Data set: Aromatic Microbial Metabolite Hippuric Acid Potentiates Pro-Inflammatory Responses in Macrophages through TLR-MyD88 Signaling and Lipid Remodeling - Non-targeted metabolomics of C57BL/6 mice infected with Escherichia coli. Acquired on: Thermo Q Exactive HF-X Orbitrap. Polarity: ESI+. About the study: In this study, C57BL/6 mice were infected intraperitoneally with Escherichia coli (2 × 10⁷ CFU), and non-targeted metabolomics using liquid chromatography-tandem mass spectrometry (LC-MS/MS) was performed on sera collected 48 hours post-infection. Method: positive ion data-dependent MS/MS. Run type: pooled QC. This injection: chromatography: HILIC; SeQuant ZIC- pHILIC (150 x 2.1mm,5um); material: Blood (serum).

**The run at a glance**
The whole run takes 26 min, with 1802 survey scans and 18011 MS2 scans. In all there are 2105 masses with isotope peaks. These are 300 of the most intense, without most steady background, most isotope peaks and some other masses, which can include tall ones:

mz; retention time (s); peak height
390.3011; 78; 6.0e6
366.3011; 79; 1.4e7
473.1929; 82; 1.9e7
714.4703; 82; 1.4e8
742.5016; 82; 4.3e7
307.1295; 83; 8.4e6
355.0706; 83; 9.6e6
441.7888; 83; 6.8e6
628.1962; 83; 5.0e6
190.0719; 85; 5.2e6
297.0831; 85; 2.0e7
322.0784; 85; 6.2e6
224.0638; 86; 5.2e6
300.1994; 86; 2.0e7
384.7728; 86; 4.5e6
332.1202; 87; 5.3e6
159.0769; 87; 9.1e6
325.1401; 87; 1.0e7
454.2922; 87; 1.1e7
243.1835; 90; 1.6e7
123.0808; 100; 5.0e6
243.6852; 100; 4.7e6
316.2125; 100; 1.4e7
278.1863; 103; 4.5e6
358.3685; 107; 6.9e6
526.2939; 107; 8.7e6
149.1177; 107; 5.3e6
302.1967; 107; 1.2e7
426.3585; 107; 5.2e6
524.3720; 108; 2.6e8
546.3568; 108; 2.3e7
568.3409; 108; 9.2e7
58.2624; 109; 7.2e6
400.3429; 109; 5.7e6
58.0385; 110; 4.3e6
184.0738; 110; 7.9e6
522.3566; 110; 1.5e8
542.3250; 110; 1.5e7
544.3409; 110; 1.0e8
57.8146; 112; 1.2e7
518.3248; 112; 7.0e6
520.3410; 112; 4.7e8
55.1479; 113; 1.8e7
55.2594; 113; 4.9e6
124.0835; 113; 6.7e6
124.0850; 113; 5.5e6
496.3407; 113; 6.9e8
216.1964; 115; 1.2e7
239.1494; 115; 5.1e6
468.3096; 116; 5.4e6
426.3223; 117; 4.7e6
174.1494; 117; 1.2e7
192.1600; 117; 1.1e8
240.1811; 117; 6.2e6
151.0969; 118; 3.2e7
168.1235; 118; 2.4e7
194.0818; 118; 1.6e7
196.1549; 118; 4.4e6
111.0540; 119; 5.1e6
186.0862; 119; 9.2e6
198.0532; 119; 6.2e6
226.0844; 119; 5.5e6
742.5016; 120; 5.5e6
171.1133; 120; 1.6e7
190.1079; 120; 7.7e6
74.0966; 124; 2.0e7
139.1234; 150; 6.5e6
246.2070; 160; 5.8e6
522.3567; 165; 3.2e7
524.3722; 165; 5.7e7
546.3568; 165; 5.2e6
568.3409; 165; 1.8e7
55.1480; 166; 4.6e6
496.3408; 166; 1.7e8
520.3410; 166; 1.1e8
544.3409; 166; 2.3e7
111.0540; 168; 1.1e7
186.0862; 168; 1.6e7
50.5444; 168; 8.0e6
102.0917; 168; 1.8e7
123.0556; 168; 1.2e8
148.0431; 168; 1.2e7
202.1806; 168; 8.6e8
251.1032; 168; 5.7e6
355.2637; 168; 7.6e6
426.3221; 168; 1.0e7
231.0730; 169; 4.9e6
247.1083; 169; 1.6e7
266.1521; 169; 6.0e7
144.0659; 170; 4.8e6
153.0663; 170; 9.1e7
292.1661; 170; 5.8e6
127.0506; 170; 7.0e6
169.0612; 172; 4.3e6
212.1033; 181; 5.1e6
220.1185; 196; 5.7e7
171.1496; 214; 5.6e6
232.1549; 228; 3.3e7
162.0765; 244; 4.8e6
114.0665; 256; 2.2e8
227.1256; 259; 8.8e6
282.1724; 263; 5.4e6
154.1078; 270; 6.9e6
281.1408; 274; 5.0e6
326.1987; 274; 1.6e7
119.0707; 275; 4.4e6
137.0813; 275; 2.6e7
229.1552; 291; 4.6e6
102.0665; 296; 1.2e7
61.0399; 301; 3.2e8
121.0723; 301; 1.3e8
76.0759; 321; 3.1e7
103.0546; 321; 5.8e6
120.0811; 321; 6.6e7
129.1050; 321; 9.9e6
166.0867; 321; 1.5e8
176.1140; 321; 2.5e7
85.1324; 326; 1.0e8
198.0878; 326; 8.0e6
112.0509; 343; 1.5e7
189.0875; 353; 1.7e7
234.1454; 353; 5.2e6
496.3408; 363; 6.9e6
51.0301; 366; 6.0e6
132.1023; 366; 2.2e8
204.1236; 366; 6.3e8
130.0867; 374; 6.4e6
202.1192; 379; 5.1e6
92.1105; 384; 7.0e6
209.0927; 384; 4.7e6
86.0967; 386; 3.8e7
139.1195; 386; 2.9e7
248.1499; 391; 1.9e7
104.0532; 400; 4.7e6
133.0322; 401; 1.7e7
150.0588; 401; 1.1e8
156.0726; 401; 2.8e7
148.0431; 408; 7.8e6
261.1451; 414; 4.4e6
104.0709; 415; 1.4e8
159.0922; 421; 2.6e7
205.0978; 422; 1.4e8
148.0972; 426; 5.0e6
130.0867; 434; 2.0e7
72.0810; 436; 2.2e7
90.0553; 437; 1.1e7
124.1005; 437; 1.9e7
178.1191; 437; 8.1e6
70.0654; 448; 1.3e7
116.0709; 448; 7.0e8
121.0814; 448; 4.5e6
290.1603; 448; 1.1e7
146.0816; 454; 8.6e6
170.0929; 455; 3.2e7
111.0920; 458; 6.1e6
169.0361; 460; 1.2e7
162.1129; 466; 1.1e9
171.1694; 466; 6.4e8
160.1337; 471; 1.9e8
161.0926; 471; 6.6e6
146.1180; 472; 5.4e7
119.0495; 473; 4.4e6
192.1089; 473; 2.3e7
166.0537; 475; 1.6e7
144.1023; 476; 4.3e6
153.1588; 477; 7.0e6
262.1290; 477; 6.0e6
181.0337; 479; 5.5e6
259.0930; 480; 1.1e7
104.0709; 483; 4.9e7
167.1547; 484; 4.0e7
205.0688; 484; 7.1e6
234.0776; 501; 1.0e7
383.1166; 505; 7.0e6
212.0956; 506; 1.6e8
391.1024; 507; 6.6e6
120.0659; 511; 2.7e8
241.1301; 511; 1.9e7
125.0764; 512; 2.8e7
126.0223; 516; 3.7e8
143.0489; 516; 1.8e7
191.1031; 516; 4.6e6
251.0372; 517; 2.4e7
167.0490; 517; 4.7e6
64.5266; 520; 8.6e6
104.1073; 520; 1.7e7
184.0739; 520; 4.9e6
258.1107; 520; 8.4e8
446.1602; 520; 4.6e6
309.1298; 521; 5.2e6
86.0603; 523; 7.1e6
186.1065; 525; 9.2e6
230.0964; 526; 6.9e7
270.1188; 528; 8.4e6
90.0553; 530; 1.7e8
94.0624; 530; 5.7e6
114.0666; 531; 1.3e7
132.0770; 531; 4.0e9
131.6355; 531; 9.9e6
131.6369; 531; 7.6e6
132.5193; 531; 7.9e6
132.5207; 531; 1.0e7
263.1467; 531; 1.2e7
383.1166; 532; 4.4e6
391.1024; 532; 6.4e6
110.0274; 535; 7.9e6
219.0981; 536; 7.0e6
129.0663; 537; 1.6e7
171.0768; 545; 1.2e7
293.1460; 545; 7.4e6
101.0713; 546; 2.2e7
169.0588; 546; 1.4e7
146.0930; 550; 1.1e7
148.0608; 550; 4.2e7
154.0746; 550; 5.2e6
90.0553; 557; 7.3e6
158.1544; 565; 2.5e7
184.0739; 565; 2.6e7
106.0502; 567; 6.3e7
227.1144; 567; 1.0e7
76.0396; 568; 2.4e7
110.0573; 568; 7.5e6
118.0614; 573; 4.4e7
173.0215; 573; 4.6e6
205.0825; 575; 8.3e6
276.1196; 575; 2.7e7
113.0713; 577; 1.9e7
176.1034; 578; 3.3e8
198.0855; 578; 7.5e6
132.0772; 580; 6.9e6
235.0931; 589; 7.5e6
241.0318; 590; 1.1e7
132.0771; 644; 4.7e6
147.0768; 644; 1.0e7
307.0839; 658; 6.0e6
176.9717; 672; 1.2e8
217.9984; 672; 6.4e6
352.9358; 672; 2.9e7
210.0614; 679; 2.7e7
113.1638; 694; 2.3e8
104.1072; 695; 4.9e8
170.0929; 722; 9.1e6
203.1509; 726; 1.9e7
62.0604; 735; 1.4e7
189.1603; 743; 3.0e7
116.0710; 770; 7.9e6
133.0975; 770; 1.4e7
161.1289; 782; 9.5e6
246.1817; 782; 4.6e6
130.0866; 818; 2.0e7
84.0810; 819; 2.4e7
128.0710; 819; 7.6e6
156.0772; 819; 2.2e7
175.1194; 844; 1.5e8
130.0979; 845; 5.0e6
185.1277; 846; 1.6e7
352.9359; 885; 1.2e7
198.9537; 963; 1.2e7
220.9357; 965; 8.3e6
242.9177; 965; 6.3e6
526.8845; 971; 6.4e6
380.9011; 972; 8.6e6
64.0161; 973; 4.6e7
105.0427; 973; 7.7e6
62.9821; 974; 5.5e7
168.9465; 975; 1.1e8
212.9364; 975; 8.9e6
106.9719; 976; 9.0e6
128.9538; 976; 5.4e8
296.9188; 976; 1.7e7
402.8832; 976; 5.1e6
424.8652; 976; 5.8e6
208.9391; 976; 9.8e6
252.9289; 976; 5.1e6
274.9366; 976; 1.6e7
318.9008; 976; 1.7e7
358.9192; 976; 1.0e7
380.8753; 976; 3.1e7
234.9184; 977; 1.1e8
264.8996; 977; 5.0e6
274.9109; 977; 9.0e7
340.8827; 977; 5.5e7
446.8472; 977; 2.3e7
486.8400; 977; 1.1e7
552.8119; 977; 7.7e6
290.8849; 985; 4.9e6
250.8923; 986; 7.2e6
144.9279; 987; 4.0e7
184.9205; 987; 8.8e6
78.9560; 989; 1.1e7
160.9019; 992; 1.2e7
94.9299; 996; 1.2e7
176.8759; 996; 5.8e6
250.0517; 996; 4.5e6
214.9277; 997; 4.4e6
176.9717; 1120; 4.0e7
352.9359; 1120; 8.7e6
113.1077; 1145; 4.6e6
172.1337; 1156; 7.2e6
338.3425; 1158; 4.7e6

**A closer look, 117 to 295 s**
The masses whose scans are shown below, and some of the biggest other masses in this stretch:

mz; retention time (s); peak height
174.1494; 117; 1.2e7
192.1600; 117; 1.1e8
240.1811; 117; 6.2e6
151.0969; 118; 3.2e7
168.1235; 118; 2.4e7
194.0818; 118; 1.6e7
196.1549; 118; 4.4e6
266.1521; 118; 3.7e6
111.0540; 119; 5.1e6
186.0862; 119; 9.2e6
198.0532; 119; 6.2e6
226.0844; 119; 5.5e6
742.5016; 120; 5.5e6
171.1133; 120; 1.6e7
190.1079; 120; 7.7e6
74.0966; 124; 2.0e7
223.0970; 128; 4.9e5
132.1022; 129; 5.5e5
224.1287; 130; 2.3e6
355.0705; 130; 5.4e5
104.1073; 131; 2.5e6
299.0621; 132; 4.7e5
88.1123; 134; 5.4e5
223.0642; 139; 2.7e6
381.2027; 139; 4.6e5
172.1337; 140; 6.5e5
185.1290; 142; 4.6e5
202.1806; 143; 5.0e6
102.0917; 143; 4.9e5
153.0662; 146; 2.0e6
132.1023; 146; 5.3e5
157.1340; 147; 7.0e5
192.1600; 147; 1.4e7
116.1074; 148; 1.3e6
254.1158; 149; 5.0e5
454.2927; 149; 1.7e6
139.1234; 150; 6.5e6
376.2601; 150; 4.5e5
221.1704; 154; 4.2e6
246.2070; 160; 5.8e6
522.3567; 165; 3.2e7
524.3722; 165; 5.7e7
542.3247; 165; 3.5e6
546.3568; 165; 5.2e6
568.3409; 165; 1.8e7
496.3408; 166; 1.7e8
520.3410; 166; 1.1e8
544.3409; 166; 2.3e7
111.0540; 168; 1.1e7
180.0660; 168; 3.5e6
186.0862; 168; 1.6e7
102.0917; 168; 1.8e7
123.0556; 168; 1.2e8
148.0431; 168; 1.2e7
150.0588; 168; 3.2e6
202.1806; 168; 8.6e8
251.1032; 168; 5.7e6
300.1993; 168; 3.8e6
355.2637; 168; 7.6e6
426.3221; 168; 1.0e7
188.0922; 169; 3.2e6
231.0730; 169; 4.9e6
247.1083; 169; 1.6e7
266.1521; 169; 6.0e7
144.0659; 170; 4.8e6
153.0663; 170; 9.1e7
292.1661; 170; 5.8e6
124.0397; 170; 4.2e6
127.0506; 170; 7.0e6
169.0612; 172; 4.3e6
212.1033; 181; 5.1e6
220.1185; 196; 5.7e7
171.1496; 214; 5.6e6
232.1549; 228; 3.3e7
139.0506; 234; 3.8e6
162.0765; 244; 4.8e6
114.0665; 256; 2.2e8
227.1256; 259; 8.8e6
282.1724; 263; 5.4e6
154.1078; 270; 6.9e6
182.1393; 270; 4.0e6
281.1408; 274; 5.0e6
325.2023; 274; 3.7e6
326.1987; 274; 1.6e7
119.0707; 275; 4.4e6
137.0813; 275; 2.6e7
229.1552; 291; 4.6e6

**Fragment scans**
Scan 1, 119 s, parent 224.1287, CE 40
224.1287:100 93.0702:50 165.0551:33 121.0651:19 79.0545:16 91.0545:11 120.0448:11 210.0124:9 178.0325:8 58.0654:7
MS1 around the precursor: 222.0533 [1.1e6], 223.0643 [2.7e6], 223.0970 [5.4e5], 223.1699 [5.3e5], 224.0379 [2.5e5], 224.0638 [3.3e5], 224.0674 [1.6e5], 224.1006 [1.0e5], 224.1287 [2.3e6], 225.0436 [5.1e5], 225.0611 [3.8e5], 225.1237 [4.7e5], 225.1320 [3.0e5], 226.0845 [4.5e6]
Composition C12H18NO3+; not identified further. (p = 1.00).
Fragment ions: 224.1287 C12H18NO3+ precursor | 165.0551 C9H9O3+ (loss of C3H9N) | 121.0651 C8H9O+ | 120.0448 C7H6NO+ | 93.0702 C7H9+ | 91.0545 C7H7+ | 79.0545 C6H7+ | 58.0654 C3H8N+
Ranked candidates for C12H18NO3 [M]+: tyrosine betaine, C[N+](C)(C)C(Cc1ccc(O)cc1)C(=O)O: 10% | C[N+](C)(C)CC(OC(=O)O)c1ccccc1 (in silico): 5% | not listed: 85%

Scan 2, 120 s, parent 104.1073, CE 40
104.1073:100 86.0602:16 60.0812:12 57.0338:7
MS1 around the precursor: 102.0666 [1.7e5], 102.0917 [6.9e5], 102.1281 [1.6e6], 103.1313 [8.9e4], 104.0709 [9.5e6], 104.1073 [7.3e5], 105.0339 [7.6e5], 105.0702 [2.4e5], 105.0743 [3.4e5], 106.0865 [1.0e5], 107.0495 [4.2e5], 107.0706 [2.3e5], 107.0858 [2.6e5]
Composition C5H14NO+; not identified further. (p = 1.00) Class: Organonitrogen compounds. Possibly formed in the source. The spectrum may be mixed.
Fragment ions: 104.1073 C5H14NO+ precursor | 60.0812 C3H10N+ (loss of C2H4O) | 57.0338 C3H5O+

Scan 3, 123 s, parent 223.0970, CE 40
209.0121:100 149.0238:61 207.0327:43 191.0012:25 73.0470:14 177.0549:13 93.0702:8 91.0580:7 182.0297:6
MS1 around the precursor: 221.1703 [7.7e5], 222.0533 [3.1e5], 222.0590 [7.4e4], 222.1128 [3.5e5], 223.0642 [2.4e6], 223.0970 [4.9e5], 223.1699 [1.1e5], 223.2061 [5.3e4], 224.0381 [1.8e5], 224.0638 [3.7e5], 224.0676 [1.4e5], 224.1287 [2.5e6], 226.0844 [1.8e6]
Composition C12H15O4+; not identified further. The spectrum may be mixed.

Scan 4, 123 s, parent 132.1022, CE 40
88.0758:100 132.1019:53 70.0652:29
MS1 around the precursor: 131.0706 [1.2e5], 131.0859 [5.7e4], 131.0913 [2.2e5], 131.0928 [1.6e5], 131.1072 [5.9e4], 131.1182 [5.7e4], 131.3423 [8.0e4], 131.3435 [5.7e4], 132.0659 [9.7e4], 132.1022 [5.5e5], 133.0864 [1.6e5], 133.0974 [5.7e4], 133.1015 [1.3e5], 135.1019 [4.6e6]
Composition C6H14NO2+; not identified further. A better scan would help confirm this. (p = 0.97).
Fragment ions: 132.1019 C6H14NO2+ precursor | 88.0758 C4H10NO+ (loss of C2H4O) | 70.0652 C4H8N+ (loss of C2H6O2)

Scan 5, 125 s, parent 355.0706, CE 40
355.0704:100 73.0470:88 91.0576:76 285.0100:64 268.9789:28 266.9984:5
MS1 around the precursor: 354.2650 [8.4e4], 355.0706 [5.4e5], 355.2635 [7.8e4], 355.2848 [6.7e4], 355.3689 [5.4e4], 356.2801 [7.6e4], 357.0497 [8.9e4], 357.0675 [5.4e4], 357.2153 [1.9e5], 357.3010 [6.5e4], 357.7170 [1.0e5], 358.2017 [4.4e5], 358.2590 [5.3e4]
Reads as siloxane background ion. (p = 0.95)

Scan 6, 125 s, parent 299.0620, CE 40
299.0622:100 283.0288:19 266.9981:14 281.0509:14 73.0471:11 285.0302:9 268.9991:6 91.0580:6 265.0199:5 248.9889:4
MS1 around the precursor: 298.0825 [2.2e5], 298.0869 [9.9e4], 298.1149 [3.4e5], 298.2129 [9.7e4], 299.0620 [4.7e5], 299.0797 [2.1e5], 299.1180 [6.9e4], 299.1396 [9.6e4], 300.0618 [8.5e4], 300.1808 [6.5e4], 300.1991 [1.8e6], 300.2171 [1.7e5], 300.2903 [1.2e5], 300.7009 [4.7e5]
Reads as metal adduct ion. (p = 0.52)

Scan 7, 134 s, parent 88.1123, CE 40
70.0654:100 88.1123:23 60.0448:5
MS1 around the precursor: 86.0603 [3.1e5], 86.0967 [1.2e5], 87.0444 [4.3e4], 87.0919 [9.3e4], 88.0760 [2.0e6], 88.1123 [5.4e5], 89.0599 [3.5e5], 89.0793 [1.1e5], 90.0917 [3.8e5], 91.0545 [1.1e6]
Tentative composition C5H14N+. The spectrum may be mixed.

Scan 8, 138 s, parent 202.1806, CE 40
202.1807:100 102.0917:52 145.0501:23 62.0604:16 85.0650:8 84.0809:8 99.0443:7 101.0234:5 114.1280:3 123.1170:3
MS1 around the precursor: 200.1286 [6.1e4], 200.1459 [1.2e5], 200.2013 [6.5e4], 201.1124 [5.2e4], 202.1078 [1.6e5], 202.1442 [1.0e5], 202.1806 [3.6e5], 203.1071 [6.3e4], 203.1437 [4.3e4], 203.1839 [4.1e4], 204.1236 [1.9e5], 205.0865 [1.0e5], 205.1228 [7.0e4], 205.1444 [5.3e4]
Tentatively 4-Hydroxy-1-(2-hydroxyethyl)-2,2,6,6-tetramethylpiperidine, CC1(C)CC(O)CC(C)(C)N1CCO (C11H23NO2, [M+H]+). (p = 0.64).
Fragment ions: 202.1807 C11H24NO2+ precursor | 123.1170 C9H15+ | 114.1280 C7H16N+ (loss of C4H8O2) | 102.0917 C5H12NO+ | 99.0443 C5H7O2+ | 85.0650 C5H9O+ | 84.0809 C5H10N+ | 62.0604 C2H8NO+
Ranked candidates for C11H23NO2 [M+H]+: 4-Hydroxy-1-(2-hydroxyethyl)-2,2,6,6-tetramethylpiperidine, CC1(C)CC(O)CC(C)(C)N1CCO: 64% | 1-(2-hydroxyethyl)-2,2,5,6-tetramethylpiperidin-4-ol, CC1C(O)CC(C)(C)N(CCO)C1C: 4% | not listed: 32%

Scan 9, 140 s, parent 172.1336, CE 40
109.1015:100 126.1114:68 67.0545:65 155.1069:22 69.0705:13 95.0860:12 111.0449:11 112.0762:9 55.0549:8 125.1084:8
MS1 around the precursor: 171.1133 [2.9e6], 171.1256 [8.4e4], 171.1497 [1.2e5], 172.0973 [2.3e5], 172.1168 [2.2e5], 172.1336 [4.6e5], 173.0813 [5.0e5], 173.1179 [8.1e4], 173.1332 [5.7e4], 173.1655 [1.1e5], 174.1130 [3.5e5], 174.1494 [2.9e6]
Composition C9H18NO2+; not identified further. (p = 1.00).
Fragment ions: 155.1069 C9H15O2+ (loss of NH3) | 109.1015 C8H13+ (loss of CH5NO2) | 95.0860 C7H11+ (loss of C2H7NO2) | 69.0705 C5H9+ | 67.0545 C5H7+ | 55.0549 C4H7+

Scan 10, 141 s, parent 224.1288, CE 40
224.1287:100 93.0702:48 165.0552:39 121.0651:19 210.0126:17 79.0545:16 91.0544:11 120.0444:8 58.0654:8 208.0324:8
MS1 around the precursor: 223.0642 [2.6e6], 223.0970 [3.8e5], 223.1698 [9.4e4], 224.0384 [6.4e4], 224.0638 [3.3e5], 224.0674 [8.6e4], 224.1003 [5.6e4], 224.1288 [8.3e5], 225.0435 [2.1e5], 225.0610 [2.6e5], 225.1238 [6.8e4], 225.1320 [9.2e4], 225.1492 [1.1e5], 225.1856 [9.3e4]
Composition C12H18NO3+; not identified further. (p = 1.00).
Fragment ions: 224.1287 C12H18NO3+ precursor | 165.0552 C9H9O3+ (loss of C3H9N) | 121.0651 C8H9O+ | 120.0444 C7H6NO+ | 93.0702 C7H9+ | 91.0544 C7H7+ | 79.0545 C6H7+ | 58.0654 C3H8N+
Ranked candidates for C12H18NO3 [M]+: tyrosine betaine, C[N+](C)(C)C(Cc1ccc(O)cc1)C(=O)O: 10% | C[N+](C)(C)CC(OC(=O)O)c1ccccc1 (in silico): 5% | not listed: 85%

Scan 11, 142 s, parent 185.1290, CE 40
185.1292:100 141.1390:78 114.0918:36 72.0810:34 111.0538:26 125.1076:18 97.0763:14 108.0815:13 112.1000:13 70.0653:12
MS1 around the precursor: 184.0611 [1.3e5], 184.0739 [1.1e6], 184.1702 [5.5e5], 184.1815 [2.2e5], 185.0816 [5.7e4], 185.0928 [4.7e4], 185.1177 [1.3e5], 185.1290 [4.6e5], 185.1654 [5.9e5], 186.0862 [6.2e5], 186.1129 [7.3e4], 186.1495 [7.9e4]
Composition C9H17N2O2+; not identified further. (p = 0.95).
Fragment ions: 185.1292 C9H17N2O2+ precursor | 141.1390 C8H17N2+ (loss of CO2) | 125.1076 C7H13N2+ (loss of C2H4O2) | 114.0918 C6H12NO+ (loss of C3H5NO) | 108.0815 C7H10N+ (loss of C2H7NO2) | 97.0763 C5H9N2+ (loss of C4H8O2) | 72.0810 C4H10N+ | 70.0653 C4H8N+

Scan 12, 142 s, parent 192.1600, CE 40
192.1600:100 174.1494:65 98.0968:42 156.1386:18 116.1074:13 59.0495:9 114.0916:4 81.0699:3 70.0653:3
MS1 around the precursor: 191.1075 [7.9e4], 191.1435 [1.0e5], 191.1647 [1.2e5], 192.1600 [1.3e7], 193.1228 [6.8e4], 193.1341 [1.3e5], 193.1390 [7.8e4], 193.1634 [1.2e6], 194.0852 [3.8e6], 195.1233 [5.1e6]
Level 2: Triisopropanolamine | C9H21NO3 | [M+H]+ | CC(O)CN(CC(C)O)CC(C)O.
Fragment ions: 192.1600 C9H22NO3+ precursor | 174.1494 C9H20NO2+ (loss of H2O) | 156.1386 C9H18NO+ (loss of 2 H2O) | 116.1074 C6H14NO+ (loss of C3H8O2) | 114.0916 C6H12NO+ | 98.0968 C6H12N+ | 81.0699 C6H9+ | 59.0495 C3H7O+

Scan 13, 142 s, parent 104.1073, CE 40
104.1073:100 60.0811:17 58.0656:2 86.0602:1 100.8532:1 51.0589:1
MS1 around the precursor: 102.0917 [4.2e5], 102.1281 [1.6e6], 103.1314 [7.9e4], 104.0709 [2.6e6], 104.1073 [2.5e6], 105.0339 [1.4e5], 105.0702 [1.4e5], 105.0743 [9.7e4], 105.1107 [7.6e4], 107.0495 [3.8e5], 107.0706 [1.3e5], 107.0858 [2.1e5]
Composition C5H14NO+; not identified further. (p = 1.00). Class: Organonitrogen compounds. Possibly formed in the source.
Fragment ions: 104.1073 C5H14NO+ precursor | 60.0811 C3H10N+ (loss of C2H4O) | 58.0656 C3H8N+ (loss of C2H6O)

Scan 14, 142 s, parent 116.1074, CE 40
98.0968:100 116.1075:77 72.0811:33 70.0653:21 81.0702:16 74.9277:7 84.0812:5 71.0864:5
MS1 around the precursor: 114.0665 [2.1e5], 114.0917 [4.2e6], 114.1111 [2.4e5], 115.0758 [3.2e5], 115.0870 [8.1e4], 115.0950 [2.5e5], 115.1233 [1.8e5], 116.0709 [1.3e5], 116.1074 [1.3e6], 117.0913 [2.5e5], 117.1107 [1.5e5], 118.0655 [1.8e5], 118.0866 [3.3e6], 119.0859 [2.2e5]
Composition C6H14NO+; not identified further. Possibly formed in the source. (p = 1.00).
Fragment ions: 116.1075 C6H14NO+ precursor | 98.0968 C6H12N+ (loss of H2O) | 84.0812 C5H10N+ (loss of CH4O) | 81.0702 C6H9+ (loss of H2O + NH3) | 72.0811 C4H10N+ (loss of C2H4O) | 71.0864 C5H11+ (loss of CH3NO) | 70.0653 C4H8N+ (loss of C2H6O)

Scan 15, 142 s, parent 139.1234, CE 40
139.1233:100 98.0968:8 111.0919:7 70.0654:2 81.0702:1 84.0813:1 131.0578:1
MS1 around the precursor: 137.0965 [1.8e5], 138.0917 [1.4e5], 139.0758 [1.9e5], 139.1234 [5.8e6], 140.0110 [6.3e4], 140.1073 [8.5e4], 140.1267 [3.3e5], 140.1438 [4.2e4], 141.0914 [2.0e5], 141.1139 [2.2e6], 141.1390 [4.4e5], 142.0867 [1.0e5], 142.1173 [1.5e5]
Composition C8H15N2+; not identified further. (p = 1.00).
Fragment ions: 139.1233 C8H15N2+ precursor | 111.0919 C6H11N2+ (loss of C2H4) | 98.0968 C6H12N+ (loss of C2H3N) | 84.0813 C5H10N+ (loss of C3H5N) | 81.0702 C6H9+ (loss of C2H6N2) | 70.0654 C4H8N+ (loss of C4H7N)

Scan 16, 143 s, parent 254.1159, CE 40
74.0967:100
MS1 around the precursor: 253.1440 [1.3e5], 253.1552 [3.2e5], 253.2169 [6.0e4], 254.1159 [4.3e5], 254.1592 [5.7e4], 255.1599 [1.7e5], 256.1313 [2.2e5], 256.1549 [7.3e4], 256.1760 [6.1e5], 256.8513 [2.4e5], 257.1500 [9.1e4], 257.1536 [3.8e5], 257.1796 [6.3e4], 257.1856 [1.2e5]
By mass alone: 74.0967 C4H12N+. Tentative formulas, best first: C9H21NO5P+ 0.76. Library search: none.

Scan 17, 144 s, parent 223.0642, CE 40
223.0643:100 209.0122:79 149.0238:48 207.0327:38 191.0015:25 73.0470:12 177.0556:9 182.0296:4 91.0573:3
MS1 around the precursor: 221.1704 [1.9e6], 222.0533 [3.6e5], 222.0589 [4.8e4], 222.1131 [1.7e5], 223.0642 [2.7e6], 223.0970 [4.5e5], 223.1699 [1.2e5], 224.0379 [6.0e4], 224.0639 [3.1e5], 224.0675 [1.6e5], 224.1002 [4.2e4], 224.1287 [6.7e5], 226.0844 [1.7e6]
Reads as metal adduct ion. (p = 0.55)

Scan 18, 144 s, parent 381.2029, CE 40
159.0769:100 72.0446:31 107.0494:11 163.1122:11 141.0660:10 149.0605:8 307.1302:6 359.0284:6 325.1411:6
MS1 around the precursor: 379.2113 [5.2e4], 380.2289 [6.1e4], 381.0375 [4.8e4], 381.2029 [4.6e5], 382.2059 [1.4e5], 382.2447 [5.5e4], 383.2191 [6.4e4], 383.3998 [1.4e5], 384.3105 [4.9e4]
C19H29N2O6+; most likely C19H28N2O6 as [M+H]+. No structure assigned. (p = 0.76).
Fragment ions: 325.1411 C15H21N2O6+ (loss of C4H8) | 307.1302 C15H19N2O5+ (loss of C4H10O) | 163.1122 C11H15O+ | 159.0769 C6H11N2O3+ | 149.0605 C9H9O2+ | 141.0660 C6H9N2O2+ | 107.0494 C7H7O+ | 72.0446 C3H6NO+

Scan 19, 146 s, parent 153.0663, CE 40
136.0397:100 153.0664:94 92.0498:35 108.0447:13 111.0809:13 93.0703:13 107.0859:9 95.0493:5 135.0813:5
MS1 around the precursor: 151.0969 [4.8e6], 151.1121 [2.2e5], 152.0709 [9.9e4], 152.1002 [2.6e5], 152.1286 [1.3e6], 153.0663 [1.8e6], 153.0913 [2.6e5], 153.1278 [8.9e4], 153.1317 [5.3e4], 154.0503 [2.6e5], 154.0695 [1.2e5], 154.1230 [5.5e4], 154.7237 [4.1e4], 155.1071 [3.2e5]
C7H9N2O2+; most likely C7H8N2O2 as [M+H]+. No structure assigned. (p = 0.97). Class: Pyridines and derivatives.
Fragment ions: 153.0664 C7H9N2O2+ precursor | 136.0397 C7H6NO2+ (loss of NH3) | 108.0447 C6H6NO+ (loss of CH3NO) | 95.0493 C6H7O+ (loss of CH2N2O) | 92.0498 C6H6N+ (loss of CH3NO2)
Ranked candidates for C7H8N2O2 [M+H]+: N1-Methyl-4-pyridone-3-carboxamide, Cn1ccc(=O)c(C(N)=O)c1: 26% | 5-methyl-4-oxo-3H-pyridine-3-carboxamide, CC1=CN=CC(C(N)=O)C1=O: 9% | 3-Amino-4-hydroxybenzamide, NC(=O)c1ccc(O)c(N)c1: 4% | 6-methyl-4-oxo-1H-pyridine-3-carboxamide, Cc1cc(=O)c(C(N)=O)c[nH]1: 3% | 5-amino-2-hydroxybenzamide, NC(=O)c1cc(N)ccc1O: 3% | not listed: 55%

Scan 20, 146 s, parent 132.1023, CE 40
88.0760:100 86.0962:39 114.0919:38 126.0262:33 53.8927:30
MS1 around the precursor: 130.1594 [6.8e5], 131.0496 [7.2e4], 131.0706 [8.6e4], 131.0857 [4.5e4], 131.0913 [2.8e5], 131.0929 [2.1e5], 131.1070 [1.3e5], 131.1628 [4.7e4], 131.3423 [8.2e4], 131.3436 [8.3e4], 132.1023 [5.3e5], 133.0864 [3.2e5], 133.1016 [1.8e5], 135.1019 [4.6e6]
C6H14NO2+; most likely C6H13NO2 as [M+H]+. No structure assigned. (p = 0.81).
Fragment ions: 114.0919 C6H12NO+ (loss of H2O) | 88.0760 C4H10NO+ (loss of C2H4O) | 86.0962 C5H12N+ (loss of CH2O2)
Ranked candidates for C6H13NO2 [M+H]+: 4-(2-Hydroxyethyl)morpholine, OCCN1CCOCC1: 17% | not listed: 83%

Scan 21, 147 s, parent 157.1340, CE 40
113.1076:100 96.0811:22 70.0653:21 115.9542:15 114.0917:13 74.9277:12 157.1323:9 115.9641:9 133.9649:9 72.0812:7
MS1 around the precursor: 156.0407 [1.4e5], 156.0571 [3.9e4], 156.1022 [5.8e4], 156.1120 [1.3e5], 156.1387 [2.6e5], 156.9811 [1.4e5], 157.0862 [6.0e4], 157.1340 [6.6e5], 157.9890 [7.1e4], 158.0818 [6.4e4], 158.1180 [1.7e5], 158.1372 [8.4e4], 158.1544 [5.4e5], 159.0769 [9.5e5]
Composition C8H17N2O+; not identified further. (p = 0.95).
Fragment ions: 157.1323 C8H17N2O+ precursor | 114.0917 C6H12NO+ (loss of C2H5N) | 113.1076 C6H13N2+ (loss of C2H4O) | 96.0811 C6H10N+ (loss of C2H7NO) | 72.0812 C4H10N+ (loss of C4H7NO) | 70.0653 C4H8N+ (loss of C4H9NO)

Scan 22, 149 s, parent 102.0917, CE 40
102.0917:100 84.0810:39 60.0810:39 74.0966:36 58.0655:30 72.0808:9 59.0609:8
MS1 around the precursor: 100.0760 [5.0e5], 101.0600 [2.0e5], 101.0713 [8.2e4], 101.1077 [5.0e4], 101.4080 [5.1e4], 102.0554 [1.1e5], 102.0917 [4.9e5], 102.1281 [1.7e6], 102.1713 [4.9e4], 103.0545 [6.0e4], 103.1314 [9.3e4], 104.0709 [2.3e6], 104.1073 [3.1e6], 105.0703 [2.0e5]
Composition C5H12NO+; not identified further. (p = 1.00).
Fragment ions: 102.0917 C5H12NO+ precursor | 84.0810 C5H10N+ (loss of H2O) | 74.0966 C4H12N+ (loss of CO) | 72.0808 C4H10N+ (loss of CH2O) | 60.0810 C3H10N+ (loss of C2H2O) | 58.0655 C3H8N+ (loss of C2H4O)

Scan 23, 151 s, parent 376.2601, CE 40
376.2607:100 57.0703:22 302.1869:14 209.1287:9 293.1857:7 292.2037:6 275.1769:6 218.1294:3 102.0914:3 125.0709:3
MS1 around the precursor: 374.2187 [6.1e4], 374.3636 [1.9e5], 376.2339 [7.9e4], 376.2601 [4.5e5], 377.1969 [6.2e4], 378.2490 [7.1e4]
[M+H]+ of C21H33N3O3; a weak lead is CC(C)(C)C(=O)Nc1cc(NC(=O)C(C)(C)C)cc(NC(=O)C(C)(C)C)c1 or something close to it. (p = 0.53). Class: Benzene and substituted derivatives.
Fragment ions: 376.2607 C21H34N3O3+ precursor | 302.1869 C17H24N3O2+ (loss of C4H10O) | 292.2037 C16H26N3O2+ (loss of C5H8O) | 275.1769 C16H23N2O2+ | 218.1294 C12H16N3O+ | 209.1287 C11H17N2O2+ | 125.0709 C6H9N2O+ | 102.0914 C5H12NO+ | 57.0703 C4H9+
Ranked candidates for C21H33N3O3 [M+H]+: CC(C)(C)C(=O)Nc1cc(NC(=O)C(C)(C)C)cc(NC(=O)C(C)(C)C)c1: 43% | not listed: 57%

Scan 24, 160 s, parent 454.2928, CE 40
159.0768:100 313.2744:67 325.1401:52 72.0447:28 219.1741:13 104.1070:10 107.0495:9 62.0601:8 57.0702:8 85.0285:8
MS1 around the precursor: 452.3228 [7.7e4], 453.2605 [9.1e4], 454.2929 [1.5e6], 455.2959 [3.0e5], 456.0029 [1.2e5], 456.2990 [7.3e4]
Level 4: C21H45NO7P+.
Fragment ions: 313.2744 C19H37O3+ | 219.1741 C15H23O+ | 107.0495 C7H7O+ | 104.1070 C5H14NO+ | 85.0285 C4H5O2+ | 72.0447 C3H6NO+ | 62.0601 C2H8NO+ | 57.0702 C4H9+

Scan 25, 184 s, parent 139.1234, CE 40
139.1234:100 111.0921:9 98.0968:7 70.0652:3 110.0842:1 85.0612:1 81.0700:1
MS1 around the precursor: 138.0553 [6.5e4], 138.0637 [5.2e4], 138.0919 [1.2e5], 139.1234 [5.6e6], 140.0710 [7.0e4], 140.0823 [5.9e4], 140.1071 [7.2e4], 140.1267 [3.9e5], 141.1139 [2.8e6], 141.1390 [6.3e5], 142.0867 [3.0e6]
Composition C8H15N2+; not identified further. (p = 1.00).
Fragment ions: 139.1234 C8H15N2+ precursor | 111.0921 C6H11N2+ (loss of C2H4) | 98.0968 C6H12N+ (loss of C2H3N) | 81.0700 C6H9+ (loss of C2H6N2) | 70.0652 C4H8N+ (loss of C4H7N)

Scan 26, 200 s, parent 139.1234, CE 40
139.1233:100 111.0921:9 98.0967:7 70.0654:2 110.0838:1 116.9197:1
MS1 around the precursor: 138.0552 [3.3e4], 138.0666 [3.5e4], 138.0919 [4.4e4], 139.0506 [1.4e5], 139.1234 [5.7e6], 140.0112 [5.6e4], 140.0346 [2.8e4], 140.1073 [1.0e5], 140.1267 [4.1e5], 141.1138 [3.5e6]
Composition C8H15N2+; not identified further. (p = 1.00).
Fragment ions: 139.1233 C8H15N2+ precursor | 111.0921 C6H11N2+ (loss of C2H4) | 98.0967 C6H12N+ (loss of C2H3N) | 70.0654 C4H8N+ (loss of C4H7N)

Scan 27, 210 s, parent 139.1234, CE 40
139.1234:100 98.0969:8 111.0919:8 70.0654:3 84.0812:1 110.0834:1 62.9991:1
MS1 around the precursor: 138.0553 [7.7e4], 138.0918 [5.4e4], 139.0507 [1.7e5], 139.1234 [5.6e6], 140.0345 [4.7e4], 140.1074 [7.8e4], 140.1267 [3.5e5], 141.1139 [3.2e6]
Composition C8H15N2+; not identified further. (p = 1.00).
Fragment ions: 139.1234 C8H15N2+ precursor | 111.0919 C6H11N2+ (loss of C2H4) | 98.0969 C6H12N+ (loss of C2H3N) | 84.0812 C5H10N+ (loss of C3H5N) | 70.0654 C4H8N+ (loss of C4H7N)

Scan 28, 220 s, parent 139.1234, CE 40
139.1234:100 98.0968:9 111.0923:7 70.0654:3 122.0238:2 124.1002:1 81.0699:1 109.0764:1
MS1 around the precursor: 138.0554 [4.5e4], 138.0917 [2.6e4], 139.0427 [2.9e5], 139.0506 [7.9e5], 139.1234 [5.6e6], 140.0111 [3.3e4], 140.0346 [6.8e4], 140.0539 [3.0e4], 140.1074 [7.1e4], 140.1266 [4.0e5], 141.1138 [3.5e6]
Composition C8H15N2+; not identified further. (p = 1.00).
Fragment ions: 139.1234 C8H15N2+ precursor | 111.0923 C6H11N2+ (loss of C2H4) | 109.0764 C6H9N2+ (loss of C2H6) | 98.0968 C6H12N+ (loss of C2H3N) | 81.0699 C6H9+ (loss of C2H6N2) | 70.0654 C4H8N+ (loss of C4H7N)

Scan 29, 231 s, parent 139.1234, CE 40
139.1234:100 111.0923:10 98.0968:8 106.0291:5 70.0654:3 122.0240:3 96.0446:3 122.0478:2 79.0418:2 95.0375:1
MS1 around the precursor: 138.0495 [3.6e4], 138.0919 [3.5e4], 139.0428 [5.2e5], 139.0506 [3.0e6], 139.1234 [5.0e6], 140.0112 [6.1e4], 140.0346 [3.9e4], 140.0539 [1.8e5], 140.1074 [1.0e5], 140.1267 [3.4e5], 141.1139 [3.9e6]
Composition C8H15N2+; not identified further. (p = 1.00).
Fragment ions: 139.1234 C8H15N2+ precursor | 111.0923 C6H11N2+ (loss of C2H4) | 98.0968 C6H12N+ (loss of C2H3N) | 79.0418 C5H5N+• | 70.0654 C4H8N+ (loss of C4H7N)

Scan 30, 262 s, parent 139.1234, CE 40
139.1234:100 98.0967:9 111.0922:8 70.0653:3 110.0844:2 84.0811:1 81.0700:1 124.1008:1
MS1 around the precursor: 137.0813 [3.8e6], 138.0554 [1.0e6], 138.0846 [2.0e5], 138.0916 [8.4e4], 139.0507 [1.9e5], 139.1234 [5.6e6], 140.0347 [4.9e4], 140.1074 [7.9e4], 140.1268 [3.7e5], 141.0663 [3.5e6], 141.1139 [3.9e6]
Composition C8H15N2+; not identified further. (p = 1.00).
Fragment ions: 139.1234 C8H15N2+ precursor | 111.0922 C6H11N2+ (loss of C2H4) | 98.0967 C6H12N+ (loss of C2H3N) | 84.0811 C5H10N+ (loss of C3H5N) | 81.0700 C6H9+ (loss of C2H6N2) | 70.0653 C4H8N+ (loss of C4H7N)

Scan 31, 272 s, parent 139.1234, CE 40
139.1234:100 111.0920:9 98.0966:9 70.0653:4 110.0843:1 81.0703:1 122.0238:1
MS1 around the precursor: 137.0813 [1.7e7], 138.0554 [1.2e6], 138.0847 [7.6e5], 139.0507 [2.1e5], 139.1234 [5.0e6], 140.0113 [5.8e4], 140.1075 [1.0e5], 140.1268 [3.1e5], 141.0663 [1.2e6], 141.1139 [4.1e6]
Composition C8H15N2+; not identified further. (p = 1.00).
Fragment ions: 139.1234 C8H15N2+ precursor | 111.0920 C6H11N2+ (loss of C2H4) | 98.0966 C6H12N+ (loss of C2H3N) | 81.0703 C6H9+ (loss of C2H6N2) | 70.0653 C4H8N+ (loss of C4H7N)

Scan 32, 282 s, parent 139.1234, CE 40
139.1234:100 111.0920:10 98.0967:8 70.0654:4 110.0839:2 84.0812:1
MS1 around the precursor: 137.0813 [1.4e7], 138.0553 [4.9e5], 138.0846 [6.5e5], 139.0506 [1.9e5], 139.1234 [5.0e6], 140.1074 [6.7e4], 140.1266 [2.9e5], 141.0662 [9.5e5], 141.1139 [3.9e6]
Composition C8H15N2+; not identified further. (p = 1.00).
Fragment ions: 139.1234 C8H15N2+ precursor | 111.0920 C6H11N2+ (loss of C2H4) | 98.0967 C6H12N+ (loss of C2H3N) | 84.0812 C5H10N+ (loss of C3H5N) | 70.0654 C4H8N+ (loss of C4H7N)

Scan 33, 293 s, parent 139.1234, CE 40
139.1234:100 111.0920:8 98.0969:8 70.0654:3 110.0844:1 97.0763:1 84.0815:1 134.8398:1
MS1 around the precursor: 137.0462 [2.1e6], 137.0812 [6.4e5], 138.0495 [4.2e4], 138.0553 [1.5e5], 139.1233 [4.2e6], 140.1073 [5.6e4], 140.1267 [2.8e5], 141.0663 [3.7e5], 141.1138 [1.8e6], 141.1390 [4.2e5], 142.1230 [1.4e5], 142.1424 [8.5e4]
Composition C8H15N2+; not identified further. (p = 1.00).
Fragment ions: 139.1234 C8H15N2+ precursor | 111.0920 C6H11N2+ (loss of C2H4) | 98.0969 C6H12N+ (loss of C2H3N) | 97.0763 C5H9N2+ (loss of C3H6) | 84.0815 C5H10N+ (loss of C3H5N) | 70.0654 C4H8N+ (loss of C4H7N)

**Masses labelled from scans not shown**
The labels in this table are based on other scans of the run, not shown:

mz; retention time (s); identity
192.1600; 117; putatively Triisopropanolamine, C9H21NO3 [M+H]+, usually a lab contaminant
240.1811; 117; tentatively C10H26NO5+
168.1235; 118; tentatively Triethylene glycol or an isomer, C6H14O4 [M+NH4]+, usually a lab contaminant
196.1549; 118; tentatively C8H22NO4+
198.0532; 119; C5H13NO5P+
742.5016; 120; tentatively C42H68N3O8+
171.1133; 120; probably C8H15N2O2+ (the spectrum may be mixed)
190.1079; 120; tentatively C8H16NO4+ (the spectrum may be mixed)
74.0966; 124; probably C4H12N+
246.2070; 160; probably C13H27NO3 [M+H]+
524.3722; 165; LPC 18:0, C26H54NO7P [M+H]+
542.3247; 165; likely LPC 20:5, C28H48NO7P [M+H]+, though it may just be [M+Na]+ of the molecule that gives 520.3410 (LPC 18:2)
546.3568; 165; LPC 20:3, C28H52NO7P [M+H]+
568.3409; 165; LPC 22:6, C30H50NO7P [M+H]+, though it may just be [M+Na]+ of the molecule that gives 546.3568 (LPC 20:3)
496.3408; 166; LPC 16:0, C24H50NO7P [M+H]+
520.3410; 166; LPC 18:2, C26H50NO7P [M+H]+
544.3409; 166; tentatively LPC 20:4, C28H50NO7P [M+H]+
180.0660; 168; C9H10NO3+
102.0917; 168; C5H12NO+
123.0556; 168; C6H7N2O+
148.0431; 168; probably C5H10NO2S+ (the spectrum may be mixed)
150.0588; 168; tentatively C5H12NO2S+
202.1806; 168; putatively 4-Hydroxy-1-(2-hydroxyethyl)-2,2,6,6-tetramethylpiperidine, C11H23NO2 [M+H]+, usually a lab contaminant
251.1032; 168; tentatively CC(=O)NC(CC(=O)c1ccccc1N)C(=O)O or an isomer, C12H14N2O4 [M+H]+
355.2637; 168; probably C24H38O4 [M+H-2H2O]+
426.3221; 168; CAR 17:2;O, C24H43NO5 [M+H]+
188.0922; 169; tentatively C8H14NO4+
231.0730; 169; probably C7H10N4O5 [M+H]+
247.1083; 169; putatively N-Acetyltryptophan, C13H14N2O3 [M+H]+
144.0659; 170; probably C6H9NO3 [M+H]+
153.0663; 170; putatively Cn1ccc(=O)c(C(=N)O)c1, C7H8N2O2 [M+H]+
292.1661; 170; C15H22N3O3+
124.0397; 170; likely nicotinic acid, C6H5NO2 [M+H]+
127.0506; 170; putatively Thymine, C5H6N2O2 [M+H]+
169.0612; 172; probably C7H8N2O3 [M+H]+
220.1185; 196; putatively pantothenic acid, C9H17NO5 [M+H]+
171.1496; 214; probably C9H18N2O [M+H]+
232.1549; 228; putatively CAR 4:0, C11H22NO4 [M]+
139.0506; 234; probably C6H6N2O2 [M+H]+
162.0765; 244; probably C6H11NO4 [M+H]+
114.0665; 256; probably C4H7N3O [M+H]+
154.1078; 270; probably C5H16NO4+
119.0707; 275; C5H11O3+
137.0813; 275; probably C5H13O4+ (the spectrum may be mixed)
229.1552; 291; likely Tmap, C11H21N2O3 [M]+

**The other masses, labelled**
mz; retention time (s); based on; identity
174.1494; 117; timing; probably [M+H-H2O]+ of the molecule that gives 192.1600 (putatively Triisopropanolamine), usually a lab contaminant
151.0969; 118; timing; probably [M+H]+ of the molecule that gives 168.1235 (tentatively Triethylene glycol or an isomer), usually a lab contaminant
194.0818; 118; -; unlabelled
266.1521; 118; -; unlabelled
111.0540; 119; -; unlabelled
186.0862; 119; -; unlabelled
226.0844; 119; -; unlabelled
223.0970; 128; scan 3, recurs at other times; probably C12H15O4+ (the spectrum may be mixed) (perhaps background, or a peak's tail)
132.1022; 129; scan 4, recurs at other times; probably C6H14NO2+ (perhaps background, or a peak's tail)
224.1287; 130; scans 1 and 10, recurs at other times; C12H18NO3+ (perhaps background, or a peak's tail)
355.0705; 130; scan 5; probably a siloxane background ion
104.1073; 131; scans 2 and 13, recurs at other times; C5H14NO+ (the spectrum may be mixed) (perhaps background, or a peak's tail)
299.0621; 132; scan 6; probably a metal adduct ion
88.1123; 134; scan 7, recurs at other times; tentatively C5H14N+ (the spectrum may be mixed) (perhaps background, or a peak's tail)
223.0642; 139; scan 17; probably a metal adduct ion
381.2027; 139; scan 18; probably C19H28N2O6 [M+H]+
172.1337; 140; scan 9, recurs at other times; C9H18NO2+ (perhaps background, or a peak's tail)
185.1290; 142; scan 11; C9H17N2O2+
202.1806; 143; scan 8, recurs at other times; tentatively 4-Hydroxy-1-(2-hydroxyethyl)-2,2,6,6-tetramethylpiperidine, C11H23NO2 [M+H]+, usually a lab contaminant (perhaps background, or a peak's tail)
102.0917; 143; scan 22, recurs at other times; C5H12NO+ (perhaps background, or a peak's tail)
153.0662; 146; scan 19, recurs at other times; probably C7H8N2O2 [M+H]+ (perhaps background, or a peak's tail)
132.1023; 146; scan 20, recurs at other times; probably C6H13NO2 [M+H]+ (perhaps background, or a peak's tail)
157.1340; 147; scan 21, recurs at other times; C8H17N2O+ (perhaps background, or a peak's tail)
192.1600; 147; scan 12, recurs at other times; putatively Triisopropanolamine, C9H21NO3 [M+H]+, usually a lab contaminant (perhaps background, or a peak's tail)
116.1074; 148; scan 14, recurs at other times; C6H14NO+ (perhaps background, or a peak's tail)
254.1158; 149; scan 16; unlabelled
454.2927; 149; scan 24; C21H45NO7P+
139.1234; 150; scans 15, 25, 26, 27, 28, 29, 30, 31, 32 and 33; C8H15N2+
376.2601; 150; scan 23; tentatively CC(C)(C)C(=O)Nc1cc(NC(=O)C(C)(C)C)cc(NC(=O)C(C)(C)C)c1 or an isomer, C21H33N3O3 [M+H]+, usually a lab contaminant
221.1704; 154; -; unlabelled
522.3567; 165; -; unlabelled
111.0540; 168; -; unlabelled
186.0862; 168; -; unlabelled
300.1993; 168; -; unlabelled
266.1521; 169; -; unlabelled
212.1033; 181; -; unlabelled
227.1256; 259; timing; probably [2M+H]+ of the molecule that gives 114.0665 (C4H7N3O)
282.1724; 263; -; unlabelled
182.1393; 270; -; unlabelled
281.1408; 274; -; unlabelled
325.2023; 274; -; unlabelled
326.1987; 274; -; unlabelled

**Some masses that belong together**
- At 117 s, 2 masses probably come from one molecule, putatively Triisopropanolamine (C9H21NO3), usually a lab contaminant: 192.1600 [M+H]+ and 174.1494 [M+H-H2O]+.
- At 118 s, 2 masses probably come from one molecule, tentatively Triethylene glycol or an isomer (C6H14O4), usually a lab contaminant: 168.1235 [M+NH4]+ and 151.0969 [M+H]+.
- At 256 s, 2 masses probably come from one molecule, C4H7N3O: 114.0665 [M+H]+ and 227.1256 [2M+H]+.